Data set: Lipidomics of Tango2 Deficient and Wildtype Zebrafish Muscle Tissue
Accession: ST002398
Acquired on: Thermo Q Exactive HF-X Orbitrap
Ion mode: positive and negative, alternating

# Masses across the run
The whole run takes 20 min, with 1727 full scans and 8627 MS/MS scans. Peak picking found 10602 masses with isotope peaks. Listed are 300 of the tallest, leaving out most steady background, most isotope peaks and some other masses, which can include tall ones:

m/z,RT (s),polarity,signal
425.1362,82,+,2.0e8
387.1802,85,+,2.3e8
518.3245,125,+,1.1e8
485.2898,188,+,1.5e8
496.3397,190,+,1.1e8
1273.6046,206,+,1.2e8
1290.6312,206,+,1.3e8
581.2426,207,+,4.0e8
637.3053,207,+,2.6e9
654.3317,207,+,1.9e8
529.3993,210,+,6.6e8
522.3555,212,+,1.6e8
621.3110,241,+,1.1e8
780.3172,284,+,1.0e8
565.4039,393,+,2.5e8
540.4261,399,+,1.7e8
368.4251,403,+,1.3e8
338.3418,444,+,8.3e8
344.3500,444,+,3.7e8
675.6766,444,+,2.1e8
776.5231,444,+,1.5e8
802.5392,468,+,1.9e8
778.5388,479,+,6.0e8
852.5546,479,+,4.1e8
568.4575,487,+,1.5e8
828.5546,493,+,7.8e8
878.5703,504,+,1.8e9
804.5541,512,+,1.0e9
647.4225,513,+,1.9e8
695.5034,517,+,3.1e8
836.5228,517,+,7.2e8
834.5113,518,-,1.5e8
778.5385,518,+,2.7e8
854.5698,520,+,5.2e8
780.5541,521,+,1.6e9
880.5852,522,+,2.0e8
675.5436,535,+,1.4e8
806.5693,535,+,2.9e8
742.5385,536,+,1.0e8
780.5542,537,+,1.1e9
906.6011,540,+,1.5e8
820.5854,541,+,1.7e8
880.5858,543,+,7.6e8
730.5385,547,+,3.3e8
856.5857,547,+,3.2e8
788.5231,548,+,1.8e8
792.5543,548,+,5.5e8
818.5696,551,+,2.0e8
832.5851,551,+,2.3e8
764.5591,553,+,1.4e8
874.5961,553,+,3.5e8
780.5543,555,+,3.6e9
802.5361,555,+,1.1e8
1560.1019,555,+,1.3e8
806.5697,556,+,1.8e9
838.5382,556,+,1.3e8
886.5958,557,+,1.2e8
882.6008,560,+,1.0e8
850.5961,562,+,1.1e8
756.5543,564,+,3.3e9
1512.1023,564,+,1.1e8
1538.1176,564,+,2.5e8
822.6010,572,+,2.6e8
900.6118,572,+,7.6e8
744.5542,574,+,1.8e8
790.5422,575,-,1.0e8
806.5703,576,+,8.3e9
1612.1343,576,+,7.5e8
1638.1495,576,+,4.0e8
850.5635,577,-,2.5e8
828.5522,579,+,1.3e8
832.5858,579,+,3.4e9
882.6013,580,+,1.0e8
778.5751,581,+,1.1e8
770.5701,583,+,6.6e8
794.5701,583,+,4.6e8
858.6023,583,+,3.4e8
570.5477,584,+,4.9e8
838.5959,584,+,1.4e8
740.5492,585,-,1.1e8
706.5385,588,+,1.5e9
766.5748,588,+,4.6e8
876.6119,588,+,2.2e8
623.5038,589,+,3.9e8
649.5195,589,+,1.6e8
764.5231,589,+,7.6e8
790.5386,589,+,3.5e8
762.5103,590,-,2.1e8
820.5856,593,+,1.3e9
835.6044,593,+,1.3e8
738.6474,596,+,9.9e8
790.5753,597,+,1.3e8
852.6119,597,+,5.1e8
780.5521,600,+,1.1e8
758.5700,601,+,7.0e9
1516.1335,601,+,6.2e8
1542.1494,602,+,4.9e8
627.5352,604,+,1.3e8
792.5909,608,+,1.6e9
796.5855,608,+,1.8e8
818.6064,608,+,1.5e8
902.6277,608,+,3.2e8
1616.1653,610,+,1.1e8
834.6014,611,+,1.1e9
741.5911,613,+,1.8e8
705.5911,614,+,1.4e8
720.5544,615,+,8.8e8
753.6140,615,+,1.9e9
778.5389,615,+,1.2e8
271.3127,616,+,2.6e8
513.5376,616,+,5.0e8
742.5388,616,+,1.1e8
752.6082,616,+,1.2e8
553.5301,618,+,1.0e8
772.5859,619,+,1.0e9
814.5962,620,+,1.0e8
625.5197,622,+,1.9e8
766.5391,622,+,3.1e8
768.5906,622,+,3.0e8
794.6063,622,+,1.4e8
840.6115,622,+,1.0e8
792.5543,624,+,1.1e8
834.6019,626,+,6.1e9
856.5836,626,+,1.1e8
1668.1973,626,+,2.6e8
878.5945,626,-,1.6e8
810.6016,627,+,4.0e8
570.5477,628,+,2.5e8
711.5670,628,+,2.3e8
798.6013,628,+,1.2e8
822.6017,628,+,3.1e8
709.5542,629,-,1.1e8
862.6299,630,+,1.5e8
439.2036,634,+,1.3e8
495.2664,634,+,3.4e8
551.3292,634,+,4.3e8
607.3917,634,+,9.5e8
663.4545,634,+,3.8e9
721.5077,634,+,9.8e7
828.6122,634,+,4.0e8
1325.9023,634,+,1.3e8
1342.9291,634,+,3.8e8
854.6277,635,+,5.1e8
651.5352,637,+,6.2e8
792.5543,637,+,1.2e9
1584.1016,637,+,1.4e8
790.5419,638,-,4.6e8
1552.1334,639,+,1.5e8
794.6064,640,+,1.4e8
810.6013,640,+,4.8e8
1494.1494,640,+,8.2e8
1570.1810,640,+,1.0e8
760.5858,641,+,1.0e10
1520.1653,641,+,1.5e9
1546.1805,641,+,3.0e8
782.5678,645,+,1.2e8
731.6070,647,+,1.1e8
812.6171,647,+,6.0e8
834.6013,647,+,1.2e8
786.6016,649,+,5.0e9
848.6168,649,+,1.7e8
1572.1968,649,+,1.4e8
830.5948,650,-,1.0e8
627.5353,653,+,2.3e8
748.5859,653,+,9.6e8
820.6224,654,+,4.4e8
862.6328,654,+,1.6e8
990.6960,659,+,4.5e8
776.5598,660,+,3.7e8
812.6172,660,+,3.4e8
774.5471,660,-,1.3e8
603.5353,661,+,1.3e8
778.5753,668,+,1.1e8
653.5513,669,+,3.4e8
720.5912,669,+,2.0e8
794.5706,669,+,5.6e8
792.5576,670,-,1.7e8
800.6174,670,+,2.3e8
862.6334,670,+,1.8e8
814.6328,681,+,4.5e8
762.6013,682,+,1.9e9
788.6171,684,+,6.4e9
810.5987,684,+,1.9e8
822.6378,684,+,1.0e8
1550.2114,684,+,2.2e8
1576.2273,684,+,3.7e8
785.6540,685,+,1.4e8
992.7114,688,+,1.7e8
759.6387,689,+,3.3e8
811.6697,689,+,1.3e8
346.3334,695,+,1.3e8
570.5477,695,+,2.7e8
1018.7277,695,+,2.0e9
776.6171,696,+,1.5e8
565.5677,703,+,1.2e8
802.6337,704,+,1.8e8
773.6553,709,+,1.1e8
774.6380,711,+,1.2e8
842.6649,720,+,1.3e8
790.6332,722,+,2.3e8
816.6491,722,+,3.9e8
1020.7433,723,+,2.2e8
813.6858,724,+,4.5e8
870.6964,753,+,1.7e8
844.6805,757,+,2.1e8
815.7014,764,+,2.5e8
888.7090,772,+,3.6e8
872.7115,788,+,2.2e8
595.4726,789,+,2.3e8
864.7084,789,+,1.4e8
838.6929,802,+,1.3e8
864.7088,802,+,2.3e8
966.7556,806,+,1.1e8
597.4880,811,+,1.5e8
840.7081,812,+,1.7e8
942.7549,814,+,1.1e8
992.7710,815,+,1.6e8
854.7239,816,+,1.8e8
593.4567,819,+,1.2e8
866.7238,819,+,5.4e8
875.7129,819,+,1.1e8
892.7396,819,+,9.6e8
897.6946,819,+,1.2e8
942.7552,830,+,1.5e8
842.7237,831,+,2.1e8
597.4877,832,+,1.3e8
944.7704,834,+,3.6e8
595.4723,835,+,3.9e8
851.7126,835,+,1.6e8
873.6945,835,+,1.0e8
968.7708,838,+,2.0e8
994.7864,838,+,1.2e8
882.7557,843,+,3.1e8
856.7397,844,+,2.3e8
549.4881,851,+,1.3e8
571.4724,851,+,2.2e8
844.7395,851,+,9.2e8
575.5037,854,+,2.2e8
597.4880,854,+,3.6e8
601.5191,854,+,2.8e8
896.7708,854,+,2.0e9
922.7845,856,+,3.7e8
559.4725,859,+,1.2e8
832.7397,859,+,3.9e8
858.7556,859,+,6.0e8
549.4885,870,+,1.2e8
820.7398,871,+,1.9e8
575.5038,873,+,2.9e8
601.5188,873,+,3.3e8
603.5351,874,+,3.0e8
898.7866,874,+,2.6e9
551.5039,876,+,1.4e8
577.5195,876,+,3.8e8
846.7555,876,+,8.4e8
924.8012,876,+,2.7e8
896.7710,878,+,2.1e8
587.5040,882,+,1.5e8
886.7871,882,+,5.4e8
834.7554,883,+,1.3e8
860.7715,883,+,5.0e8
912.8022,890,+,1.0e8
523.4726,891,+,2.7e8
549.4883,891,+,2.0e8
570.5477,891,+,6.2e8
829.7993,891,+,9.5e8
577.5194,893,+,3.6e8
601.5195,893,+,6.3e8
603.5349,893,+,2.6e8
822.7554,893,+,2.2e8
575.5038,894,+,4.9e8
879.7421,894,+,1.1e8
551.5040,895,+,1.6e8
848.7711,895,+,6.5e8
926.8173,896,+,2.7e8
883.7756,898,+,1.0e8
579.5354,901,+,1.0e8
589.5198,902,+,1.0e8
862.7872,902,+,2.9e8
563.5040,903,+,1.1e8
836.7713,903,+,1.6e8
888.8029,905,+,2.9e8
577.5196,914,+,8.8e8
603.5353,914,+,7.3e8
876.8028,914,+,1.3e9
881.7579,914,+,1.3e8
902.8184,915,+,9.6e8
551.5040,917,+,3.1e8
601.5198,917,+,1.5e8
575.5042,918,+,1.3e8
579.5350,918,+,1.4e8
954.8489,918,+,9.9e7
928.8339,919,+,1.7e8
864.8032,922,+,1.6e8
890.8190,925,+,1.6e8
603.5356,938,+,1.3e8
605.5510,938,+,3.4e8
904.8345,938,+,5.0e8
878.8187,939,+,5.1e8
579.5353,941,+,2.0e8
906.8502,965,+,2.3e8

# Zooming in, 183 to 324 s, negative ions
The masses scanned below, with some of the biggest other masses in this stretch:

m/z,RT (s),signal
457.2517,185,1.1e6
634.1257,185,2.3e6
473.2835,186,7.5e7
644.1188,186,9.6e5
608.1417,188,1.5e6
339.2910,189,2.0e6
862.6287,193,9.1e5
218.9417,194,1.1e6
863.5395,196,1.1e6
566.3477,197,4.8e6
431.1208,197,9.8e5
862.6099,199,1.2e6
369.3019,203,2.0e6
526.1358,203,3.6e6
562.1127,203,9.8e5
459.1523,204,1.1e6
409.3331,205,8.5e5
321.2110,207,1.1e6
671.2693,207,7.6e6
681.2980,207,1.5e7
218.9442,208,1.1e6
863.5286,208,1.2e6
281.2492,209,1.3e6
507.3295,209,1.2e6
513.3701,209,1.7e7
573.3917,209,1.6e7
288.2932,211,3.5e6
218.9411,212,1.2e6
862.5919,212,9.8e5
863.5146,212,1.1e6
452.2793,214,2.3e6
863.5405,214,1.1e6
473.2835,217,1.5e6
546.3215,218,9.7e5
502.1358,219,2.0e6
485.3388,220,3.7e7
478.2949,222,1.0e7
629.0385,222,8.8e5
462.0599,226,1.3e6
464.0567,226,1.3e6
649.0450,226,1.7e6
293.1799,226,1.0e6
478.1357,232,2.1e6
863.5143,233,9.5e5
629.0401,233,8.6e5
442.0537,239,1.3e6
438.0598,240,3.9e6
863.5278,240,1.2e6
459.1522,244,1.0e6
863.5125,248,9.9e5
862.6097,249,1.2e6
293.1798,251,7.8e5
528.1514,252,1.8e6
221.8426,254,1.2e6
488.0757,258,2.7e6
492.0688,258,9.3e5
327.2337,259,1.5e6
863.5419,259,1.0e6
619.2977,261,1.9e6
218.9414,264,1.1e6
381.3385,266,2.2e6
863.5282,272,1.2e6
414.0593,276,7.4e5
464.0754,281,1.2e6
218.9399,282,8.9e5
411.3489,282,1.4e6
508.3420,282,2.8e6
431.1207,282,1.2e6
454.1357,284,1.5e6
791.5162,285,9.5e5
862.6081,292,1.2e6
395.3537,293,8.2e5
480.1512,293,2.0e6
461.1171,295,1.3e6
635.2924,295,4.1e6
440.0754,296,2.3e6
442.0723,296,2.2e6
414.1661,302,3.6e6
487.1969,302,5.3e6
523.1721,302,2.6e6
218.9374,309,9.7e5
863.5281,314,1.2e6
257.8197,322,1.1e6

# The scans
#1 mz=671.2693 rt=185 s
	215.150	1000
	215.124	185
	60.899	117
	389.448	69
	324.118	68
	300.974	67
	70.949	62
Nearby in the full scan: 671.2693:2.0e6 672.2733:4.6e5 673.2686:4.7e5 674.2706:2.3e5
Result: Formula candidates: C22H47N4O17S- 0.25.

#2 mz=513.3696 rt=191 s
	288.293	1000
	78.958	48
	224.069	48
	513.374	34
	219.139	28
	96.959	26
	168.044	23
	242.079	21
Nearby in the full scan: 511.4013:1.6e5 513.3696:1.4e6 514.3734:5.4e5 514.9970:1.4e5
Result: Formula candidates: C24H54N2O7P- 0.08.

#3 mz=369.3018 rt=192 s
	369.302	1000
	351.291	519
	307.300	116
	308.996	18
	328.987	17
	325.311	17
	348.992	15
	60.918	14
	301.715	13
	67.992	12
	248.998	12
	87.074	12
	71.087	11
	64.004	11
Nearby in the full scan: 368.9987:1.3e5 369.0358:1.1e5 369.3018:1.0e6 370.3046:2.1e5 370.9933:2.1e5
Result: Formula candidates: C22H41O4- 0.96. Top candidate: [M-H]- of C22H42O4. Mass differences fit H2O to 351.291.

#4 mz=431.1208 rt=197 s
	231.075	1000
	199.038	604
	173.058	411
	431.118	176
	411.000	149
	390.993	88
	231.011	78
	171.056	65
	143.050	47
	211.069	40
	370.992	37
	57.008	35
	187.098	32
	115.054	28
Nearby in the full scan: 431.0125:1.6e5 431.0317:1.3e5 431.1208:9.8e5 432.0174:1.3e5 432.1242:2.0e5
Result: Formula candidates: C19H19N4O8- 0.23.

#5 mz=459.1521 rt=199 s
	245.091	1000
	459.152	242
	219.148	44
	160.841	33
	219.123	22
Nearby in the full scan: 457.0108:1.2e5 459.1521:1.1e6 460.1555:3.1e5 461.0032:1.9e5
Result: Formula candidates: C21H23N4O8- 0.12.

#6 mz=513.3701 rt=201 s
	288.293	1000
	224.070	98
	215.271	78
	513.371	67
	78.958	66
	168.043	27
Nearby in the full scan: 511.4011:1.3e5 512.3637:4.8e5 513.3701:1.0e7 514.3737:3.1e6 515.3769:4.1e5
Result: Formula candidates: C24H54N2O7P- 0.09.

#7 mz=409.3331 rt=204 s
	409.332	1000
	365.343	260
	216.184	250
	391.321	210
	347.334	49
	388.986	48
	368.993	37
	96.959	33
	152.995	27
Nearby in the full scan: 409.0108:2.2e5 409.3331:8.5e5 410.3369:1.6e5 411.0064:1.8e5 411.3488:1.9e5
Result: Best ion formula, uncertain: C25H45O4-.

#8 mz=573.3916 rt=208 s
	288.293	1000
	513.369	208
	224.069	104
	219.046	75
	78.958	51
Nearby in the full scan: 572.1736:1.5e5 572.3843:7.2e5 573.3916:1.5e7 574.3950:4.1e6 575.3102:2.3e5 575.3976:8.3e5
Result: Formula candidates: C25H57N4O8S- 0.32.

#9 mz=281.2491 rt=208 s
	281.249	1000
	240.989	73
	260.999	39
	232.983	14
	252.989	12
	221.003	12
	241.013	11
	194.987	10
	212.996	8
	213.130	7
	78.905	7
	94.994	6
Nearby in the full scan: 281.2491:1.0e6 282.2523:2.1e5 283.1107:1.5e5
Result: Best ion formula, uncertain: C18H33O2-. Possibly formed in the source.

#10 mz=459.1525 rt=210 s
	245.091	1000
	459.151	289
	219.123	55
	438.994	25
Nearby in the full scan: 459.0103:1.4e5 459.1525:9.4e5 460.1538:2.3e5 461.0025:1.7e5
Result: Formula candidates: C21H23N4O8- 0.24.

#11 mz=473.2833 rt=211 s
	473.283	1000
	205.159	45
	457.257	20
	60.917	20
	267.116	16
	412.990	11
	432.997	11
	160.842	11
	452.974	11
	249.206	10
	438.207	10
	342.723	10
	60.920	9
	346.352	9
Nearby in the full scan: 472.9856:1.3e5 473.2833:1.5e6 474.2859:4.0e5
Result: Best ion formula, uncertain: C28H42O4P-. A better scan would help confirm this.

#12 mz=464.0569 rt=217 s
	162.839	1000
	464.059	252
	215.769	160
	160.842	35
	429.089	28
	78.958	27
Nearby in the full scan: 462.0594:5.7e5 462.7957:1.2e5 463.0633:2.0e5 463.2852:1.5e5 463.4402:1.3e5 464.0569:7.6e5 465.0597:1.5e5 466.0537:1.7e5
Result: Likely inorganic or metal-containing ion. Confidence 0.80.

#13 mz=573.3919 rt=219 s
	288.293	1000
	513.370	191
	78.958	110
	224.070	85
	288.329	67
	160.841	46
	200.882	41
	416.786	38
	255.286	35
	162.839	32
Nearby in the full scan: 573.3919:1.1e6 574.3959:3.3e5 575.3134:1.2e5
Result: Formula candidates: C33H53N2O6- 0.25.

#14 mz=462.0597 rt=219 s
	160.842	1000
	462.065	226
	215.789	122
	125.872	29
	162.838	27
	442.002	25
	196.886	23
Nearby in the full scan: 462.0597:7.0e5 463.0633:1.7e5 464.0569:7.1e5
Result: Likely inorganic or metal-containing ion. Confidence 0.80.

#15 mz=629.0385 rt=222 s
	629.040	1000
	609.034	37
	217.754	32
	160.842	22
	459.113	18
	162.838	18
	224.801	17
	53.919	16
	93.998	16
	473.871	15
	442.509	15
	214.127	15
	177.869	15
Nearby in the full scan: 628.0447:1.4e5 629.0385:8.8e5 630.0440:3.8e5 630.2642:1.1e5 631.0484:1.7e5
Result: Likely inorganic or metal-containing ion. Confidence 0.65.

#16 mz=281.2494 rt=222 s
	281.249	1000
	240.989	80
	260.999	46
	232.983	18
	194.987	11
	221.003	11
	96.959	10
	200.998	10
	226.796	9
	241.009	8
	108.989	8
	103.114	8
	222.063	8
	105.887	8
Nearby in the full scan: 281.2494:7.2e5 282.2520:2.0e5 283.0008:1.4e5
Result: Best ion formula, uncertain: C18H33O2-.

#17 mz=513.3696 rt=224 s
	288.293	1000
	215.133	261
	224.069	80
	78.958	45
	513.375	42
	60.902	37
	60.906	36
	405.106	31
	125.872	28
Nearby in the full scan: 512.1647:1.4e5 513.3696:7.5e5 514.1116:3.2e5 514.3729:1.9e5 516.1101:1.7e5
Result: Formula candidates: C23H53N4O6S- 0.19.

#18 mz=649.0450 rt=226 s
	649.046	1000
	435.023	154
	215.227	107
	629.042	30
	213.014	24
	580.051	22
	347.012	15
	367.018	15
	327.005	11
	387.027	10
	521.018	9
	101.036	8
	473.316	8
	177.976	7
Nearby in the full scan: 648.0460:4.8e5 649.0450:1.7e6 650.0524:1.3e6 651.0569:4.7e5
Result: Mass differences fit HF to 629.042. Low-mass fragments fit 101.036 C3H5N2O2-.

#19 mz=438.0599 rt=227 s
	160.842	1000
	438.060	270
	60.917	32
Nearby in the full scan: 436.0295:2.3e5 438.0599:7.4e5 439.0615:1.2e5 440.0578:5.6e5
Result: Likely inorganic or metal-containing ion. A better scan would help confirm this. Confidence 0.78.

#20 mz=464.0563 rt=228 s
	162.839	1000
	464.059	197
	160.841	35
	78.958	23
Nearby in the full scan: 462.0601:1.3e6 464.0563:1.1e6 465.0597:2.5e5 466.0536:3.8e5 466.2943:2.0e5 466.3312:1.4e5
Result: Likely inorganic or metal-containing ion. Confidence 0.80.

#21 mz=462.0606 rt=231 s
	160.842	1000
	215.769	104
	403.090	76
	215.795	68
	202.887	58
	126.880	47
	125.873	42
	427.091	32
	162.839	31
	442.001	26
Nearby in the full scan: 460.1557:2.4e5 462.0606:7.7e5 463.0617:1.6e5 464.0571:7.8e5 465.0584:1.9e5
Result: Likely inorganic or metal-containing ion. Confidence 0.80.

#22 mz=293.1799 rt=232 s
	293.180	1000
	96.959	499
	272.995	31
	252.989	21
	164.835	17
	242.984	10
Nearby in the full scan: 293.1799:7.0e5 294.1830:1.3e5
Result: Ion C14H29O4S-, likely [M-H]- of C14H30O4S; structure open.

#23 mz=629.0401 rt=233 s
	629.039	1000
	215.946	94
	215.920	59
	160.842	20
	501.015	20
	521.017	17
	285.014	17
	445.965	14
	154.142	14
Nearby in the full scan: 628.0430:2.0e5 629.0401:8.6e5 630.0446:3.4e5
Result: Likely inorganic or metal-containing ion. Confidence 0.65.

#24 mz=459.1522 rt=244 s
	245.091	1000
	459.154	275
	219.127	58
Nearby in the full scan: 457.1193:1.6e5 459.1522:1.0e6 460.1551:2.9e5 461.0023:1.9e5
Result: Formula candidates: C21H23N4O8- 0.26.

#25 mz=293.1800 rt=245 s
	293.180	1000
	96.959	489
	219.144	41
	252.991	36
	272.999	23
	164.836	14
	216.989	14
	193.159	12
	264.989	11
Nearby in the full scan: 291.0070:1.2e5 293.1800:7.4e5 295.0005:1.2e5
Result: Ion C14H29O4S-, likely [M-H]- of C14H30O4S; structure open.

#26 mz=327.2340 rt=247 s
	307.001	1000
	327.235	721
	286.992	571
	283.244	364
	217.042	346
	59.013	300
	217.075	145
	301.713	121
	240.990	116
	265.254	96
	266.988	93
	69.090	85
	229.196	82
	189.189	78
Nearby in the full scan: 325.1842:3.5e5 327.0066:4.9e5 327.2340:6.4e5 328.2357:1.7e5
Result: The ion is C22H31O2-.

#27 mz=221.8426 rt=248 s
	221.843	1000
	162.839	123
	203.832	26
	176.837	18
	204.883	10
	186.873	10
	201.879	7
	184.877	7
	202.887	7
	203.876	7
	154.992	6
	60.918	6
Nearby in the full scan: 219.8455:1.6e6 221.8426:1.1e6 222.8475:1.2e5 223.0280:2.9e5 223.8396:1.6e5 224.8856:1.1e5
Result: Likely inorganic or metal-containing ion. Confidence 0.80.

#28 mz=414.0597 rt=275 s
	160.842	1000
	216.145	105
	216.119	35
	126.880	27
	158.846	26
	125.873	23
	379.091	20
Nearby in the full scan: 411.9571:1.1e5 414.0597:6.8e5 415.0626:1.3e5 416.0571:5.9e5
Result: Likely inorganic or metal-containing ion. Confidence 0.80.

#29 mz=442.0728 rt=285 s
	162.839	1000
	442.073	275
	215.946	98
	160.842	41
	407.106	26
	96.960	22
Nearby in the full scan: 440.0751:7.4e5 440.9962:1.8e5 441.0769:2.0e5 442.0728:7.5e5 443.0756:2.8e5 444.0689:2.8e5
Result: Likely inorganic or metal-containing ion. Confidence 0.80.

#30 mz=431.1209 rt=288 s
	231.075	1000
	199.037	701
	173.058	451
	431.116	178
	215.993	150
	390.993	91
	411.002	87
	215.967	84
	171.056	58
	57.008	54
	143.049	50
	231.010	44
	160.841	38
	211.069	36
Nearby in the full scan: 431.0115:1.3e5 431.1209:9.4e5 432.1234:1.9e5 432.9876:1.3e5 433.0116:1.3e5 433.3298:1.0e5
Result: Formula candidates: C19H19N4O8- 0.28.

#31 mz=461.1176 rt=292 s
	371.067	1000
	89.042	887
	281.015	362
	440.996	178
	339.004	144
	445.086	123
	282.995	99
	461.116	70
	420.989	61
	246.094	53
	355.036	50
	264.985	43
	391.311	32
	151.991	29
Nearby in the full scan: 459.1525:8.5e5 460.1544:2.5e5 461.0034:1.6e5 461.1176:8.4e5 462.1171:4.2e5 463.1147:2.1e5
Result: Formula candidates: C25H19ClFN4O2- 0.15.

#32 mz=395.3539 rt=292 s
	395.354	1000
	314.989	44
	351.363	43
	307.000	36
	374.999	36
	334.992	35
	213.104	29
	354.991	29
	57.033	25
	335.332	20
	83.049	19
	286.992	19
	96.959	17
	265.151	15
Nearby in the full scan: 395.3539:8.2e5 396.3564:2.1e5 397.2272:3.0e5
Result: Best ion formula, uncertain: C25H47O3-.

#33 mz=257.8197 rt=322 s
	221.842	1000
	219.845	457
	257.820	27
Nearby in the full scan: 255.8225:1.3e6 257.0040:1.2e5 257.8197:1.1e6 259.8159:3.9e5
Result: Likely inorganic or metal-containing ion. Confidence 0.80.

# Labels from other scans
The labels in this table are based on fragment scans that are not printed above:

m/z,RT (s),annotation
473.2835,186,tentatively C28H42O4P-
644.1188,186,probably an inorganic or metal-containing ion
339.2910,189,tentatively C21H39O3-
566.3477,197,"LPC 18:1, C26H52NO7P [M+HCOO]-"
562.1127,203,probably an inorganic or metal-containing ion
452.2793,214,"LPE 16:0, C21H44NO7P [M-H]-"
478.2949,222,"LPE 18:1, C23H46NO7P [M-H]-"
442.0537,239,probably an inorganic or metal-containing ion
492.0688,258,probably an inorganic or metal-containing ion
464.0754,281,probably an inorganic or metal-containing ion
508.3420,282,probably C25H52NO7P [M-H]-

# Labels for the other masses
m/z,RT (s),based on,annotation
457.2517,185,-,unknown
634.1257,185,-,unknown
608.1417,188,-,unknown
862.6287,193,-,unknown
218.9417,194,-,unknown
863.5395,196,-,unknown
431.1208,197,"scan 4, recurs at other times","unknown (perhaps background, or a peak's tail)"
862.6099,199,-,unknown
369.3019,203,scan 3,unknown
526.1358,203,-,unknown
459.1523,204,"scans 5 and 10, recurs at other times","unknown (perhaps background, or a peak's tail)"
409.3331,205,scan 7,tentatively C25H45O4-
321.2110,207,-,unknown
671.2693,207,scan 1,unknown
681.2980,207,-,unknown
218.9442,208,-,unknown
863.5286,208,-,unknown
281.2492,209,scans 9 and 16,tentatively C18H33O2-
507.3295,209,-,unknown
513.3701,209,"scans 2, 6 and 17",unknown
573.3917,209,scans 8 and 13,unknown
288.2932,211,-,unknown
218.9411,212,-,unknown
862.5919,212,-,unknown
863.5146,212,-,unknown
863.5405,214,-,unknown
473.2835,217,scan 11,tentatively C28H42O4P-
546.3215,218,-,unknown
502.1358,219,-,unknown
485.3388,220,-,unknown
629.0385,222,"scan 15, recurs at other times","probably an inorganic or metal-containing ion (perhaps background, or a peak's tail)"
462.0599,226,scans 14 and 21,probably an inorganic or metal-containing ion
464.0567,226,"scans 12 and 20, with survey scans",probably an isotope peak of 462.0599
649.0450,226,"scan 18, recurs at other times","unknown (perhaps background, or a peak's tail)"
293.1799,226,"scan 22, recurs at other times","probably C14H30O4S [M-H]- (perhaps background, or a peak's tail)"
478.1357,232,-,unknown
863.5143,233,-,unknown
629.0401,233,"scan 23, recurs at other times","probably an inorganic or metal-containing ion (perhaps background, or a peak's tail)"
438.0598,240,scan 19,probably an inorganic or metal-containing ion
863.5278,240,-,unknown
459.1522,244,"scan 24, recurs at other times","unknown (perhaps background, or a peak's tail)"
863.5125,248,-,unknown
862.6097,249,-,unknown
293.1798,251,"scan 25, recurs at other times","probably C14H30O4S [M-H]- (perhaps background, or a peak's tail)"
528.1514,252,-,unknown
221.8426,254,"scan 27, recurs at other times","probably an inorganic or metal-containing ion (perhaps background, or a peak's tail)"
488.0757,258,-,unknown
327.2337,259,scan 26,probably C22H31O2-
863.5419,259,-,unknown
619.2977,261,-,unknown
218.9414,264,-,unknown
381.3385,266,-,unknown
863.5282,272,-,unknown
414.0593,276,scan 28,probably an inorganic or metal-containing ion
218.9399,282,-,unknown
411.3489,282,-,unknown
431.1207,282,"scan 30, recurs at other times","unknown (perhaps background, or a peak's tail)"
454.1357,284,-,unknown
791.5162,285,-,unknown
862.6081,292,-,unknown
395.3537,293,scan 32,tentatively C25H47O3-
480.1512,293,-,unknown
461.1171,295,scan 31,unknown
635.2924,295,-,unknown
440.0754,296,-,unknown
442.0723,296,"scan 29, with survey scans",probably an isotope peak of 440.0754
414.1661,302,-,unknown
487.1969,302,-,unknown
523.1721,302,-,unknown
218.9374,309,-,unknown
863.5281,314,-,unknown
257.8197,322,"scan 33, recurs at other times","probably an inorganic or metal-containing ion (perhaps background, or a peak's tail)"